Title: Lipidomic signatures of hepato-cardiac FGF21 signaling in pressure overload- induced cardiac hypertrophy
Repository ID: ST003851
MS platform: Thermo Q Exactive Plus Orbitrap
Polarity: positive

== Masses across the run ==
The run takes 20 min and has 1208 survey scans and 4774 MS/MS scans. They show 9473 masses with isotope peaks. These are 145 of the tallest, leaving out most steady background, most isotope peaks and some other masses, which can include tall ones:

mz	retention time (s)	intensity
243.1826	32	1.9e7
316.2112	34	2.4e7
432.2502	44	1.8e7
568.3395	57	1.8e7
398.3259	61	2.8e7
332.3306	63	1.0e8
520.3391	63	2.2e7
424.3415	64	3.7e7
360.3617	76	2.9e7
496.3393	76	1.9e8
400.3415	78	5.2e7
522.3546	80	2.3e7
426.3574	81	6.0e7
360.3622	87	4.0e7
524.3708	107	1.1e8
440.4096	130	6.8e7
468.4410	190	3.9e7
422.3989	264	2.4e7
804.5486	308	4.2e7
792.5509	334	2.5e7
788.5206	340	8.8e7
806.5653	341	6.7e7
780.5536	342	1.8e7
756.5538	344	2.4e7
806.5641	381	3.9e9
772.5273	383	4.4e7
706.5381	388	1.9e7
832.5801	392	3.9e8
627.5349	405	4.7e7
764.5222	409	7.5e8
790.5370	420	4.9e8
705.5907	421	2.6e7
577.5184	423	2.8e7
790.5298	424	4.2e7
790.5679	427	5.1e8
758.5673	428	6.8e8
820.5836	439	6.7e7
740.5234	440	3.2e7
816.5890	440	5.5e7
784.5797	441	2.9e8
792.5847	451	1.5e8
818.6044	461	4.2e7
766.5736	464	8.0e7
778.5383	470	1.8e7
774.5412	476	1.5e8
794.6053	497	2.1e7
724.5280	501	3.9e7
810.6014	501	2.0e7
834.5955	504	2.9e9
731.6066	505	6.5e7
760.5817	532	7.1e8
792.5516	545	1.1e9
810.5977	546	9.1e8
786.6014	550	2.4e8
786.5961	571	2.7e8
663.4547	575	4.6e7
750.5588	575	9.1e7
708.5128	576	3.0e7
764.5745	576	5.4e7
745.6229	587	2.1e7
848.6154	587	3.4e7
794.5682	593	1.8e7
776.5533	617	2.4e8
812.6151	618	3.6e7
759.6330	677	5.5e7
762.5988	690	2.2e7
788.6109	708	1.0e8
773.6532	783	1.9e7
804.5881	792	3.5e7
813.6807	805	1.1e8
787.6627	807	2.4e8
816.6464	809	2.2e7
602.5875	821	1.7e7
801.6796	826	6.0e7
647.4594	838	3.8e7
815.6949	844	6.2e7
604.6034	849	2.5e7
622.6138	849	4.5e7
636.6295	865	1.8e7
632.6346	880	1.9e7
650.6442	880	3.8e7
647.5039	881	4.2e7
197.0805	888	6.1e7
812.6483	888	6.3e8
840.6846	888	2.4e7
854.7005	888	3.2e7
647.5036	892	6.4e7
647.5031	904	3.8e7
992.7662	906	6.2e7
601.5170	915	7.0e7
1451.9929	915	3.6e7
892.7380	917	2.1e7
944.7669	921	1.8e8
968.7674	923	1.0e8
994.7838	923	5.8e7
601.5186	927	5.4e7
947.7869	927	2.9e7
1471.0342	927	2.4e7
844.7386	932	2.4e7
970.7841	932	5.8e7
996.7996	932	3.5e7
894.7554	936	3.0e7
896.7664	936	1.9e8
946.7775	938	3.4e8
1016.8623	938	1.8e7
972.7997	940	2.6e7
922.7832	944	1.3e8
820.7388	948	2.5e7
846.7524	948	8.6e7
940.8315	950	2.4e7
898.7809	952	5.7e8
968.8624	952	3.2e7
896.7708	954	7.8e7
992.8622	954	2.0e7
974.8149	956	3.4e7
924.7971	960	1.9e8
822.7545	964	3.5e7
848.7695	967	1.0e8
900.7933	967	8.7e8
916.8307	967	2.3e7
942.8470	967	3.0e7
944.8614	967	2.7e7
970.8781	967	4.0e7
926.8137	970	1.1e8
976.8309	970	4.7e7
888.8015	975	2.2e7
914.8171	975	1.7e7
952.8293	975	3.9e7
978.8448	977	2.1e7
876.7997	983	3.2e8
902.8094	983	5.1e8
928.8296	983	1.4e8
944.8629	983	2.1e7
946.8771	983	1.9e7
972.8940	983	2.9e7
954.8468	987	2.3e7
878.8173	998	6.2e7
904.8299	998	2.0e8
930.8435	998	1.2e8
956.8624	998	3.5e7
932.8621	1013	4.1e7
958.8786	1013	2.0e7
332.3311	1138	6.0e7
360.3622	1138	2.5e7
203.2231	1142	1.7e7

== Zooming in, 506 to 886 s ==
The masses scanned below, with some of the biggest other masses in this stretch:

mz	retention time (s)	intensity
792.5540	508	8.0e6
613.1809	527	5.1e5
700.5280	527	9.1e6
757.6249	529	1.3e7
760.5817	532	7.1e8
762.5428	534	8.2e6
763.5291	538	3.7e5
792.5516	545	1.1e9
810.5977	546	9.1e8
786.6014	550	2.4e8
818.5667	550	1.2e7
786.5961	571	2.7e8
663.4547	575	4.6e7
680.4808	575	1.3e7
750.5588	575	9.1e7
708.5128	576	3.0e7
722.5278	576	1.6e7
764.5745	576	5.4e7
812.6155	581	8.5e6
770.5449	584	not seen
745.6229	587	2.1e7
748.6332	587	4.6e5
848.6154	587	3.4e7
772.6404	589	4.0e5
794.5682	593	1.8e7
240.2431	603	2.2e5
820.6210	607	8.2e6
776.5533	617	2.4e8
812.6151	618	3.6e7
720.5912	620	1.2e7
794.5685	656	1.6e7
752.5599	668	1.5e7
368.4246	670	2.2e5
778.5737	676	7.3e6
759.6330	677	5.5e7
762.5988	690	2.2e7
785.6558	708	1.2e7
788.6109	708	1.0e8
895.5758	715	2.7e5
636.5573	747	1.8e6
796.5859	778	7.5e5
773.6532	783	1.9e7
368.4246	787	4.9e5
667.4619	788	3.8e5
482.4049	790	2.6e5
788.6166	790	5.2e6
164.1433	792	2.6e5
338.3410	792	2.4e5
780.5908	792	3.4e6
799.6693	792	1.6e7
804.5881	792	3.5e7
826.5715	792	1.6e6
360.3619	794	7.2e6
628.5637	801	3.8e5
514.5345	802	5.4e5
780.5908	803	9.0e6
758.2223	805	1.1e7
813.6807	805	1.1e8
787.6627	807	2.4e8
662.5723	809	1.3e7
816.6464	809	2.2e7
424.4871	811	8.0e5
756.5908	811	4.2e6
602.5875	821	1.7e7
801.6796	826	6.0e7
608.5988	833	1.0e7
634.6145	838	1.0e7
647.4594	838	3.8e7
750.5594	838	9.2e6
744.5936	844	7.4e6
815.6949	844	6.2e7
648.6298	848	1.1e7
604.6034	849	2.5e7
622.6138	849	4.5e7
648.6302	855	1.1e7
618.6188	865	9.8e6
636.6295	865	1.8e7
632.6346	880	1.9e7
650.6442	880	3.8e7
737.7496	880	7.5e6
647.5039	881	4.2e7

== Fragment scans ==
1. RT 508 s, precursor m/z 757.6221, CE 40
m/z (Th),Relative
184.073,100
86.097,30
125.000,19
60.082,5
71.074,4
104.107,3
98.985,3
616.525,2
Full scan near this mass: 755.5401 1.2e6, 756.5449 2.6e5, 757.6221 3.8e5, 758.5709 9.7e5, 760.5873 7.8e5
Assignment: SM 38:2;O2, C43H85N2O6P, [M+H]+; sphingomyelin by its class-specific fragments.
Peaks: 184.073 C5H15NO4P+ | 125.000 C2H6O4P+ | 86.097 C5H12N+ | 60.082 C3H10N+

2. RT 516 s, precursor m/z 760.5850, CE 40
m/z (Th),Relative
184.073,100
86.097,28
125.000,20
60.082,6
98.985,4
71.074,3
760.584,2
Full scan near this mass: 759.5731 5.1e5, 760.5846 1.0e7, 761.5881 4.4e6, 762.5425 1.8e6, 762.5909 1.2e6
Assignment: PC 34:1, C42H82NO8P, [M+H]+; phosphatidylcholine by its class-specific fragments.
Peaks: 760.584 precursor | 184.073 C5H15NO4P+ | 125.000 C2H6O4P+ | 86.097 C5H12N+ | 60.082 C3H10N+

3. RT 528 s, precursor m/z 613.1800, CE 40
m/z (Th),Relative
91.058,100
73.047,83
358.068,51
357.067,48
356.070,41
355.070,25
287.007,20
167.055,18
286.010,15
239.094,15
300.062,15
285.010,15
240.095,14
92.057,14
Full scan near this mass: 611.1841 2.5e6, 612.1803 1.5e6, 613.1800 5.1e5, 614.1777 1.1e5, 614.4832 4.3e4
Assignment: No annotation.

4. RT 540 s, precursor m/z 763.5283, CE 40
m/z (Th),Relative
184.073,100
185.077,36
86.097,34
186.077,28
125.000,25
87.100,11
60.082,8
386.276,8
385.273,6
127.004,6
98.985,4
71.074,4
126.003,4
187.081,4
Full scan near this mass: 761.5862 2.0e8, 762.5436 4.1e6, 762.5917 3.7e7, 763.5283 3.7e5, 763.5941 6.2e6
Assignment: By mass alone: 86.097 C5H12N+, 60.082 C3H10N+. The spectrum may be mixed.

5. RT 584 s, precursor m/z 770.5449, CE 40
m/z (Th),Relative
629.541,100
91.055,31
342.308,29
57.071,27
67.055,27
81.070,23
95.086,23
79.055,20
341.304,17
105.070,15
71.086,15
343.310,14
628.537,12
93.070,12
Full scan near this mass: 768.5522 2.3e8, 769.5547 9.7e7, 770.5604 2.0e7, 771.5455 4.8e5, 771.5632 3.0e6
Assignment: By mass alone: 105.070 C8H9+, 95.086 C7H11+, 93.070 C7H9+, 91.055 C7H7+, 81.070 C6H9+, 79.055 C6H7+, 71.086 C5H11+, 67.055 C5H7+, 57.071 C4H9+. Commonly read as 91.055 (benzyl or tropylium), though other structures fit.

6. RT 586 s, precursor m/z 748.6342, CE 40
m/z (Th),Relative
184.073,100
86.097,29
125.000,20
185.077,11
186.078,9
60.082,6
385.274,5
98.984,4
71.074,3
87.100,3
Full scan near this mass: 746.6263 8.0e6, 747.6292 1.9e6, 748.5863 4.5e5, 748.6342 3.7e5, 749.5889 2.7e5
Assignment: Ion formula probably C41H87N3O6P+. This ion alone may not settle the call. The spectrum may be mixed.
Peaks: 125.000 C2H6O4P+ | 86.097 C5H12N+ | 60.082 C3H10N+

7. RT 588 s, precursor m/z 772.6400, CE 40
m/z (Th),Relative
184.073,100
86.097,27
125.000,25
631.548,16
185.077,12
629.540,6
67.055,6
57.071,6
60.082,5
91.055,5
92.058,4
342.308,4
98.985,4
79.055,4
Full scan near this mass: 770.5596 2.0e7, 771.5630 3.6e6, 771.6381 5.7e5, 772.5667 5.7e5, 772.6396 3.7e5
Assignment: Lipid SM 39:2;O2 (C44H87N2O6P, [M+H]+); chains and positions are not fixed. What was isolated is the M+1 isotope of that ion. The spectrum may be mixed.

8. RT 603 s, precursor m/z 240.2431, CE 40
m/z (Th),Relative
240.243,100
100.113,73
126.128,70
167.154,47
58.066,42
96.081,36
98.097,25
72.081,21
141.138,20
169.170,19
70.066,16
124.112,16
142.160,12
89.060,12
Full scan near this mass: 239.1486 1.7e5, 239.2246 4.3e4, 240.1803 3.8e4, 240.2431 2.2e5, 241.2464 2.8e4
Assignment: Ranked ion formulas (unconfirmed): C14H30N3+, score 0.89. Top candidate: [M+H]+ of C14H29N3. Assuming C14H30N3+: assigned ions: 169.170 C10H21N2+, 167.154 C10H19N2+, 142.160 C9H20N+, 141.138 C8H17N2+, 126.128 C8H16N+, 124.112 C8H14N+, 100.113 C6H14N+, 98.097 C6H12N+, 96.081 C6H10N+, 72.081 C4H10N+, 70.066 C4H8N+, 58.066 C3H8N+.

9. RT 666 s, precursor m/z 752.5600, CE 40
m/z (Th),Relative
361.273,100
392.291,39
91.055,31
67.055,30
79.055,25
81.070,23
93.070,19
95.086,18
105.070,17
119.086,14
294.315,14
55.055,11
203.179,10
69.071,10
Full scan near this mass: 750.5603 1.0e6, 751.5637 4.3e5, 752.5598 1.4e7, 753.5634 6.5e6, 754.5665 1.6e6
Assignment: Composition C43H79NO7P+; not identified further. Likely class: Glycerophospholipids.
Peaks: 392.291 C24H40O4+• | 203.179 C15H23+ | 119.086 C9H11+ | 105.070 C8H9+ | 95.086 C7H11+ | 93.070 C7H9+ | 91.055 C7H7+ | 81.070 C6H9+ | 79.055 C6H7+ | 69.071 C5H9+ | 67.055 C5H7+ | 55.055 C4H7+

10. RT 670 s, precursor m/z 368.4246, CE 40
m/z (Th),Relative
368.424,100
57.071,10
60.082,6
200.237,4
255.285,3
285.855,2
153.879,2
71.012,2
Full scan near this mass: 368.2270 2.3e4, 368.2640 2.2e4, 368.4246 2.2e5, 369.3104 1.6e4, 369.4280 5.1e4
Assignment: Composition C25H54N+; not identified further. Likely class: Organonitrogen compounds.
Candidates for C25H54N [M]+, with the chance of each: docosyl(trimethyl)azanium, CCCCCCCCCCCCCCCCCCCCCC[N+](C)(C)C 0.12 | dodecyl-dimethyl-undecylazanium, CCCCCCCCCCCC[N+](C)(C)CCCCCCCCCCC 0.05 | other 0.83
Peaks: 368.424 precursor | 200.237 C13H30N+ | 60.082 C3H10N+ | 57.071 C4H9+

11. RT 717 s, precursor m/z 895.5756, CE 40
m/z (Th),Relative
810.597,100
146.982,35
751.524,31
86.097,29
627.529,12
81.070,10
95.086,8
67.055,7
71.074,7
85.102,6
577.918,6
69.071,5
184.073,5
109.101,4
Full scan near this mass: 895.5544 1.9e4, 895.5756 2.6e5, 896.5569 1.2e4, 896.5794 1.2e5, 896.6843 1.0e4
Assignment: By mass alone: 95.086 C7H11+, 86.097 C5H12N+, 85.102 C6H13+, 81.070 C6H9+, 69.071 C5H9+, 67.055 C5H7+.

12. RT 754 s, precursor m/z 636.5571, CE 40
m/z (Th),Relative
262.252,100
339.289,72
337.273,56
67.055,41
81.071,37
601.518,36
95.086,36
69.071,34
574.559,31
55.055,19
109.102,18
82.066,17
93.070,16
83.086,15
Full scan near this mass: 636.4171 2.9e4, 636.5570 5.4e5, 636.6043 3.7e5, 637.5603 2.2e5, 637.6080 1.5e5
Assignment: Composition C39H74NO5+; not identified further. Likely class: Glycerolipids.
Peaks: 601.518 C39H69O4+ (loss of H2O + NH3) | 574.559 C38H72NO2+ (loss of CH2O3) | 339.289 C21H39O3+ | 337.273 C21H37O3+ | 109.102 C8H13+ | 95.086 C7H11+ | 93.070 C7H9+ | 83.086 C6H11+ | 81.071 C6H9+ | 69.071 C5H9+ | 67.055 C5H7+ | 55.055 C4H7+

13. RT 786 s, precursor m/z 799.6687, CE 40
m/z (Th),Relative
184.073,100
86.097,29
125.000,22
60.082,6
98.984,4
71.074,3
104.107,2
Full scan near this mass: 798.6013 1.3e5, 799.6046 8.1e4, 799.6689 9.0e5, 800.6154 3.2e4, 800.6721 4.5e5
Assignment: Lipid: SM 41:2;O2 (C46H91N2O6P, [M+H]+).
Peaks: 184.073 C5H15NO4P+ | 125.000 C2H6O4P+ | 86.097 C5H12N+ | 60.082 C3H10N+

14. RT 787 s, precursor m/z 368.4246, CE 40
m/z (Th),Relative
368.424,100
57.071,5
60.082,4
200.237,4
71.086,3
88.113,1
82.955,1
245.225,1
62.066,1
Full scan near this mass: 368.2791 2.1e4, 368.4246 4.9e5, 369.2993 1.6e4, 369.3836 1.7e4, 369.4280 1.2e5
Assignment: Composition C25H54N+; not identified further. Likely class: Organonitrogen compounds.
Peaks: 368.424 precursor | 88.113 C5H14N+ | 71.086 C5H11+ | 60.082 C3H10N+ | 57.071 C4H9+

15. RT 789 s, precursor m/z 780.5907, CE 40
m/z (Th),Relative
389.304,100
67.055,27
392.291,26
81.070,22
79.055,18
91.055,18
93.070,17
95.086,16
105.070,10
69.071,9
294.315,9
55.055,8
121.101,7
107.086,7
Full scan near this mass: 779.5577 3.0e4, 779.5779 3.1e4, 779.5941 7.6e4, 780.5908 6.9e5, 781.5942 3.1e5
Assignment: Composition C45H83NO7P+; not identified further. Likely class: Glycerophospholipids.
Peaks: 392.291 C24H40O4+• | 389.304 C25H41O3+ | 294.315 C20H40N+ | 121.101 C9H13+ | 107.086 C8H11+ | 105.070 C8H9+ | 95.086 C7H11+ | 93.070 C7H9+ | 91.055 C7H7+ | 81.070 C6H9+ | 79.055 C6H7+ | 69.071 C5H9+ | 67.055 C5H7+ | 55.055 C4H7+

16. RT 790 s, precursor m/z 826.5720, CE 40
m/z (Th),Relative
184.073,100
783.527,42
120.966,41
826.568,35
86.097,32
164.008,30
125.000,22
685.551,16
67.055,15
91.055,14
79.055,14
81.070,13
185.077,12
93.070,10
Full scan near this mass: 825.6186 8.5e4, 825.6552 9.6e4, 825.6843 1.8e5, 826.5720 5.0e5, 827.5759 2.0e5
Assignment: Ion formula probably C47H82NNaO7P+. Likely class: Glycerophospholipids.
Peaks: 826.568 precursor | 164.008 C2H8NNaO4P+ | 93.070 C7H9+ | 91.055 C7H7+ | 86.097 C5H12N+ | 81.070 C6H9+ | 79.055 C6H7+ | 67.055 C5H7+

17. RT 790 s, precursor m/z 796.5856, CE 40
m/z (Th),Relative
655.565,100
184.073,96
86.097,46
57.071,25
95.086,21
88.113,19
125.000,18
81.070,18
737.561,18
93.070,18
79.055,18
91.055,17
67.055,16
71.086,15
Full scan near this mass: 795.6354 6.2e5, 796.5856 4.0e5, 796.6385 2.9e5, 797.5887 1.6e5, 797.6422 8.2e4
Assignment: Composition C45H83NO8P+; not identified further. Likely class: Glycerophospholipids.
Peaks: 655.565 C43H75O4+ | 184.073 C5H15NO4P+ | 125.000 C2H6O4P+ | 95.086 C7H11+ | 93.070 C7H9+ | 91.055 C7H7+ | 88.113 C5H14N+ | 86.097 C5H12N+ | 81.070 C6H9+ | 79.055 C6H7+ | 71.086 C5H11+ | 67.055 C5H7+ | 57.071 C4H9+

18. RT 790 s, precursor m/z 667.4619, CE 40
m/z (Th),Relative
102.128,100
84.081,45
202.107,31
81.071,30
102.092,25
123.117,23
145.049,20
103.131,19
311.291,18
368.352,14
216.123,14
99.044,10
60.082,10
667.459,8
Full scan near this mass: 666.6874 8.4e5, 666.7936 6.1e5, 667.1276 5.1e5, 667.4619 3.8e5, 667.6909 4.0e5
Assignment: By mass alone: 123.117 C9H15+, 102.128 C6H16N+, 99.044 C5H7O2+, 84.081 C5H10N+, 81.071 C6H9+, 60.082 C3H10N+. Commonly read as 84.081 (lysine or pipecolate immonium), though other structures fit. The spectrum may be mixed.

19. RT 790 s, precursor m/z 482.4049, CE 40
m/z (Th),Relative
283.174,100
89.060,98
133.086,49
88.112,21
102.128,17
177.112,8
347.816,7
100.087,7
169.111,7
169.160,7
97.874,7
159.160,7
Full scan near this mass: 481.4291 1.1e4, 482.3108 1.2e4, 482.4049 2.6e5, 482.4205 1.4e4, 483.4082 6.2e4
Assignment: Composition C25H56NO7+; not identified further. Likely class: Organooxygen compounds.
Peaks: 169.160 C11H21O+

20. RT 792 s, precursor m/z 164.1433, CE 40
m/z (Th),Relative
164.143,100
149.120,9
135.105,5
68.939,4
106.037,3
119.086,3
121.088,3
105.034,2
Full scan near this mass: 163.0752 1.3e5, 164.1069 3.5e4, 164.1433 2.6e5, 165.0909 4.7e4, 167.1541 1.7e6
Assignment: Likely formula C11H17N ([M+H]+, ion C11H18N+).
Peaks: 164.143 precursor | 149.120 C10H15N+• | 135.105 C9H13N+• | 121.088 C8H11N+• | 119.086 C9H11+ (loss of C2H7N)

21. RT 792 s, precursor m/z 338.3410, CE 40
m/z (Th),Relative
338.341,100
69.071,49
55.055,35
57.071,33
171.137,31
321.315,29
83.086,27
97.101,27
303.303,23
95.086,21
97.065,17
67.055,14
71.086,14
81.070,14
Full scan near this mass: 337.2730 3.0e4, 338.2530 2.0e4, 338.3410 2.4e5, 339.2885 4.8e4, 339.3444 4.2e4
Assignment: Tentative: FA 22:1 amide (C22H43NO, [M+H]+). Belongs to fatty acid amide.
Peaks: 338.341 precursor | 321.315 C22H41O+ (loss of NH3) | 97.101 C7H13+ | 95.086 C7H11+ | 83.086 C6H11+ | 81.070 C6H9+ | 71.086 C5H11+ | 69.071 C5H9+ | 67.055 C5H7+ | 57.071 C4H9+ | 55.055 C4H7+

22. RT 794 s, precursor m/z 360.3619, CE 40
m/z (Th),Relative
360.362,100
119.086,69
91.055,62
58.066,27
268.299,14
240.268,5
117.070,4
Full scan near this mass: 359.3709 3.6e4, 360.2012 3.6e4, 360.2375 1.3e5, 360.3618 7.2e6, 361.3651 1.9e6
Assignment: Likely formula C25H46N ([M]+, ion C25H46N+). Likely class: Benzene and substituted derivatives.
Candidates for C25H46N [M]+, with the chance of each: (4-ethylphenyl)methyl-dimethyl-tetradecylazanium, CCCCCCCCCCCCCC[N+](C)(C)Cc1ccc(CC)cc1 0.49 | Cetalkonium, CCCCCCCCCCCCCCCC[N+](C)(C)Cc1ccccc1 0.13 | other 0.38
Peaks: 360.362 precursor | 268.299 C18H38N+ (loss of C7H8) | 240.268 C16H34N+ | 119.086 C9H11+ | 117.070 C9H9+ | 91.055 C7H7+ | 58.066 C3H8N+

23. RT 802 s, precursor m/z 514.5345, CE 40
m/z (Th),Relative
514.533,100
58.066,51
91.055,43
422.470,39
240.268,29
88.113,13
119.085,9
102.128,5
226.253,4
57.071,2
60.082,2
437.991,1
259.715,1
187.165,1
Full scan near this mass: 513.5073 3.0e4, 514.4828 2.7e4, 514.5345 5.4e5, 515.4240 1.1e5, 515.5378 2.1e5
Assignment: By mass alone: 119.085 C9H11+, 102.128 C6H16N+, 91.055 C7H7+, 88.113 C5H14N+, 58.066 C3H8N+. Commonly read as 91.055 (benzyl or tropylium), though other structures fit.

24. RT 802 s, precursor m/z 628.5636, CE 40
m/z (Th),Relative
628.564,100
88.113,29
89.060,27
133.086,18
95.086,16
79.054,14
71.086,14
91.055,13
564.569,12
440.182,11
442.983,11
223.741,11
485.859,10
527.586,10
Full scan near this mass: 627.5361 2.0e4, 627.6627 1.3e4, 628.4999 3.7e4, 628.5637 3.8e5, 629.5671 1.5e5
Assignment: Tentatively the lipid Cer 39:2;O2 (C39H75NO3, [M+Na]+). This ion alone may not settle the call.
Peaks: 628.564 precursor | 95.086 C7H11+ | 91.055 C7H7+ | 88.113 C5H14N+ | 79.054 C6H7+ | 71.086 C5H11+

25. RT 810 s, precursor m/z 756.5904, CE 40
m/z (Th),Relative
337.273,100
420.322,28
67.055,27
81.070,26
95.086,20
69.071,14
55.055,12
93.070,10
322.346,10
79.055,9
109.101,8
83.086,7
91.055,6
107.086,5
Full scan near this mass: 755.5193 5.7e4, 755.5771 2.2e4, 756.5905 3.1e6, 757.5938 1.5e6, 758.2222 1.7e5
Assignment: Composition C43H83NO7P+; not identified further.

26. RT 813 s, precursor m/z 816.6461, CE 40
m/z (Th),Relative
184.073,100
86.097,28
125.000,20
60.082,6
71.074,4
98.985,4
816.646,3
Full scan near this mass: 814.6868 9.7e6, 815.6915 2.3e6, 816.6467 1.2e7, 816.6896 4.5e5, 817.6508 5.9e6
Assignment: [M+H]+ of PC 38:1, C46H90NO8P (rule-based lipid annotation).
Peaks: 816.646 precursor | 184.073 C5H15NO4P+ | 125.000 C2H6O4P+ | 86.097 C5H12N+ | 60.082 C3H10N+

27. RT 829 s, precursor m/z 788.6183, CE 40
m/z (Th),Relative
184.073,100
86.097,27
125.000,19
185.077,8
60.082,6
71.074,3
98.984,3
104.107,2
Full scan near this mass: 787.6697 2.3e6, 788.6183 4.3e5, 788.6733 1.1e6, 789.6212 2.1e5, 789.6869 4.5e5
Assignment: Lipid PC 36:1 (C44H86NO8P, [M+H]+); chains and positions are not fixed.
Peaks: 184.073 C5H15NO4P+ | 125.000 C2H6O4P+ | 86.097 C5H12N+ | 60.082 C3H10N+

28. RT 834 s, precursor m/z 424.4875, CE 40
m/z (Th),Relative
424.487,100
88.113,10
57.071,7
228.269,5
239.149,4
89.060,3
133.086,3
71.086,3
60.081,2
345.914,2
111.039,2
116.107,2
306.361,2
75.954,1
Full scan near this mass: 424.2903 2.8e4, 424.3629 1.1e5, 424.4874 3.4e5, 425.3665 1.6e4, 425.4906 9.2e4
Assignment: Composition C29H62N+; not identified further. Likely class: Organonitrogen compounds. A better scan would help confirm this.
Candidates, with the chance of each: N-methyl-N-tetradecyltetradecan-1-amine, CCCCCCCCCCCCCCN(C)CCCCCCCCCCCCCC as [M+H]+ 0.09 | butyl-didodecyl-methylazanium, CCCCCCCCCCCC[N+](C)(CCCC)CCCCCCCCCCCC as [M]+ 0.06 | CCCCCCCCCCCCCC[N+](C)(CCCC)CCCCCCCCCC as [M]+ (in silico) 0.04 | dimethyl-tetradecyl-tridecylazanium, CCCCCCCCCCCCCC[N+](C)(C)CCCCCCCCCCCCC as [M]+ 0.04 | other 0.77
Peaks: 424.487 precursor | 228.269 C15H34N+ | 88.113 C5H14N+ | 71.086 C5H11+ | 60.081 C3H10N+ | 57.071 C4H9+

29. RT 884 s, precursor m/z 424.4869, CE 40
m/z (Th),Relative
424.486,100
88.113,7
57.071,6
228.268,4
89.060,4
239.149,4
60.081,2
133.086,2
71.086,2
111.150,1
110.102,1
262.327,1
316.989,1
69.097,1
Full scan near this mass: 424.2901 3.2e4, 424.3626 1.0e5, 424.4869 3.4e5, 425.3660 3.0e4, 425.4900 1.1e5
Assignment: Composition C29H62N+; not identified further. Likely class: Organonitrogen compounds. A better scan would help confirm this.
Candidates, with the chance of each: N-methyl-N-tetradecyltetradecan-1-amine, CCCCCCCCCCCCCCN(C)CCCCCCCCCCCCCC as [M+H]+ 0.09 | butyl-didodecyl-methylazanium, CCCCCCCCCCCC[N+](C)(CCCC)CCCCCCCCCCCC as [M]+ 0.06 | CCCCCCCCCCCCCC[N+](C)(CCCC)CCCCCCCCCC as [M]+ (in silico) 0.04 | dimethyl-tetradecyl-tridecylazanium, CCCCCCCCCCCCCC[N+](C)(C)CCCCCCCCCCCCC as [M]+ 0.04 | other 0.77
Peaks: 424.486 precursor | 228.268 C15H34N+ | 88.113 C5H14N+ | 71.086 C5H11+ | 60.081 C3H10N+ | 57.071 C4H9+

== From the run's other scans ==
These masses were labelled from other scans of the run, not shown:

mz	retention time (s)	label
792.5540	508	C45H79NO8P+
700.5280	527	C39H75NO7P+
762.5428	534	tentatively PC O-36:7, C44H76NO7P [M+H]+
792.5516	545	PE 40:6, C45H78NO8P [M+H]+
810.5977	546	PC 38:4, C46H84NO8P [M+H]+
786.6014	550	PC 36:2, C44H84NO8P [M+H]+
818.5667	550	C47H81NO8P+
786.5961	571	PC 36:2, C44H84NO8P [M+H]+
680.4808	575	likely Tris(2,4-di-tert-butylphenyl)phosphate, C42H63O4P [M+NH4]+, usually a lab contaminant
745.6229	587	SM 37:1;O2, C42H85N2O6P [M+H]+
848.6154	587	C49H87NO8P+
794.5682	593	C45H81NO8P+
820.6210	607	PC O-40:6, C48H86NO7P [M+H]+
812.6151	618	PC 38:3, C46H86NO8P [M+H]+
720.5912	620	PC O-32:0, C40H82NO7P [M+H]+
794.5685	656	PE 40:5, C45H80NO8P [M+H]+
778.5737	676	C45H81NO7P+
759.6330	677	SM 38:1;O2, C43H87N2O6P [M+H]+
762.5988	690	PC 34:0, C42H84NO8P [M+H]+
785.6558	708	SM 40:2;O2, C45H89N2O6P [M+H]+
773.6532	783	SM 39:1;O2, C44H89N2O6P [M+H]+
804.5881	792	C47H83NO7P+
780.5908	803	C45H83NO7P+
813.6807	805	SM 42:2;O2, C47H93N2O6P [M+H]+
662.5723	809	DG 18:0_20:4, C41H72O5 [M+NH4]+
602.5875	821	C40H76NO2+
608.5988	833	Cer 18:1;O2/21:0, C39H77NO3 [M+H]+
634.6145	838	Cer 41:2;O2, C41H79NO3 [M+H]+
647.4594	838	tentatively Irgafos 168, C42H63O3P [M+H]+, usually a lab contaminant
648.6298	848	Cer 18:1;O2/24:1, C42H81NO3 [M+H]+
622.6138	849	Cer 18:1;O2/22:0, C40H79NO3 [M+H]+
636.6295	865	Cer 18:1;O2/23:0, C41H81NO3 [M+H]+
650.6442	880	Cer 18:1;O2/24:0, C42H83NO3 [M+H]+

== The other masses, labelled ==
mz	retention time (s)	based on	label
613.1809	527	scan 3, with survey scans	probably an isotope peak of 610.1839
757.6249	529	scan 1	SM 38:2;O2, C43H85N2O6P [M+H]+
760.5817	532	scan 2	PC 34:1, C42H82NO8P [M+H]+
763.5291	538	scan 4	unassigned
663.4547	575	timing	probably [M+H]+ of the molecule that gives 680.4808 (likely Tris(2,4-di-tert-butylphenyl)phosphate), usually a lab contaminant
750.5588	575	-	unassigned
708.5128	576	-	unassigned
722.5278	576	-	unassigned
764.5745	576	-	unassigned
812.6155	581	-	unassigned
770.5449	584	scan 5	unassigned
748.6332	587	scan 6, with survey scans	probably an isotope peak of 745.6229, and not the ion that its scan alone suggests
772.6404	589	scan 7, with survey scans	probably an isotope peak of 771.6376
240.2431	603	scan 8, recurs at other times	unassigned (perhaps background, or a peak's tail)
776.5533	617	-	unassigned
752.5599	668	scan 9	C43H79NO7P+
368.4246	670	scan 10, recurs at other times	C25H54N+ (perhaps background, or a peak's tail)
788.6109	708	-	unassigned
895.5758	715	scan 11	unassigned
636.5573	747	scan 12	C39H74NO5+
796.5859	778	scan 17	C45H83NO8P+
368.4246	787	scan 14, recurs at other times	C25H54N+ (perhaps background, or a peak's tail)
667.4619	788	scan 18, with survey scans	probably an isotope peak of 666.7933
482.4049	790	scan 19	C25H56NO7+
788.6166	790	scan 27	PC 36:1, C44H86NO8P [M+H]+
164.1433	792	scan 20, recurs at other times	probably C11H17N [M+H]+ (perhaps background, or a peak's tail)
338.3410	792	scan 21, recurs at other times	tentatively FA 22:1 amide or an isomer, C22H43NO [M+H]+, usually a lab contaminant (perhaps background, or a peak's tail)
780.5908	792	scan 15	C45H83NO7P+
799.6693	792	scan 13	SM 41:2;O2, C46H91N2O6P [M+H]+
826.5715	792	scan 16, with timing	tentatively C47H82NNaO7P+, though it may just be [M+K]+ of the molecule that gives 788.6166 (PC 36:1)
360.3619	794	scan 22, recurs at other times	probably C25H46N [M]+ (perhaps background, or a peak's tail)
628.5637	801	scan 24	tentatively Cer 39:2;O2, C39H75NO3 [M+Na]+
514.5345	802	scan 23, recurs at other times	unassigned (perhaps background, or a peak's tail)
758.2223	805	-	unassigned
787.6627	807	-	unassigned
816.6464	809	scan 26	PC 38:1, C46H90NO8P [M+H]+
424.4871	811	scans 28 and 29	probably C29H62N+
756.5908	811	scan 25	probably C43H83NO7P+
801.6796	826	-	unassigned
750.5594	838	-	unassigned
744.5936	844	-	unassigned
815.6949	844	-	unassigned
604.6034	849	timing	probably [M+H-H2O]+ of the molecule that gives 622.6138 (Cer 18:1;O2/22:0)
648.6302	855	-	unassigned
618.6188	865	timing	probably [M+H-H2O]+ of the molecule that gives 636.6295 (Cer 18:1;O2/23:0)
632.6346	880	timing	probably [M+H-H2O]+ of the molecule that gives 650.6442 (Cer 18:1;O2/24:0)
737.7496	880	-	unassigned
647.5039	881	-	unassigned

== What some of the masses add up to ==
- At 575 s, 2 masses probably come from one molecule, likely Tris(2,4-di-tert-butylphenyl)phosphate (C42H63O4P), usually a lab contaminant: 680.4808 [M+NH4]+ and 663.4547 [M+H]+.
- At 849 s, 2 masses probably come from one molecule, Cer 18:1;O2/22:0 (C40H79NO3): 622.6138 [M+H]+ and 604.6034 [M+H-H2O]+.
- At 865 s, 2 masses probably come from one molecule, Cer 18:1;O2/23:0 (C41H81NO3): 636.6295 [M+H]+ and 618.6188 [M+H-H2O]+.
- At 880 s, 2 masses probably come from one molecule, Cer 18:1;O2/24:0 (C42H83NO3): 650.6442 [M+H]+ and 632.6346 [M+H-H2O]+.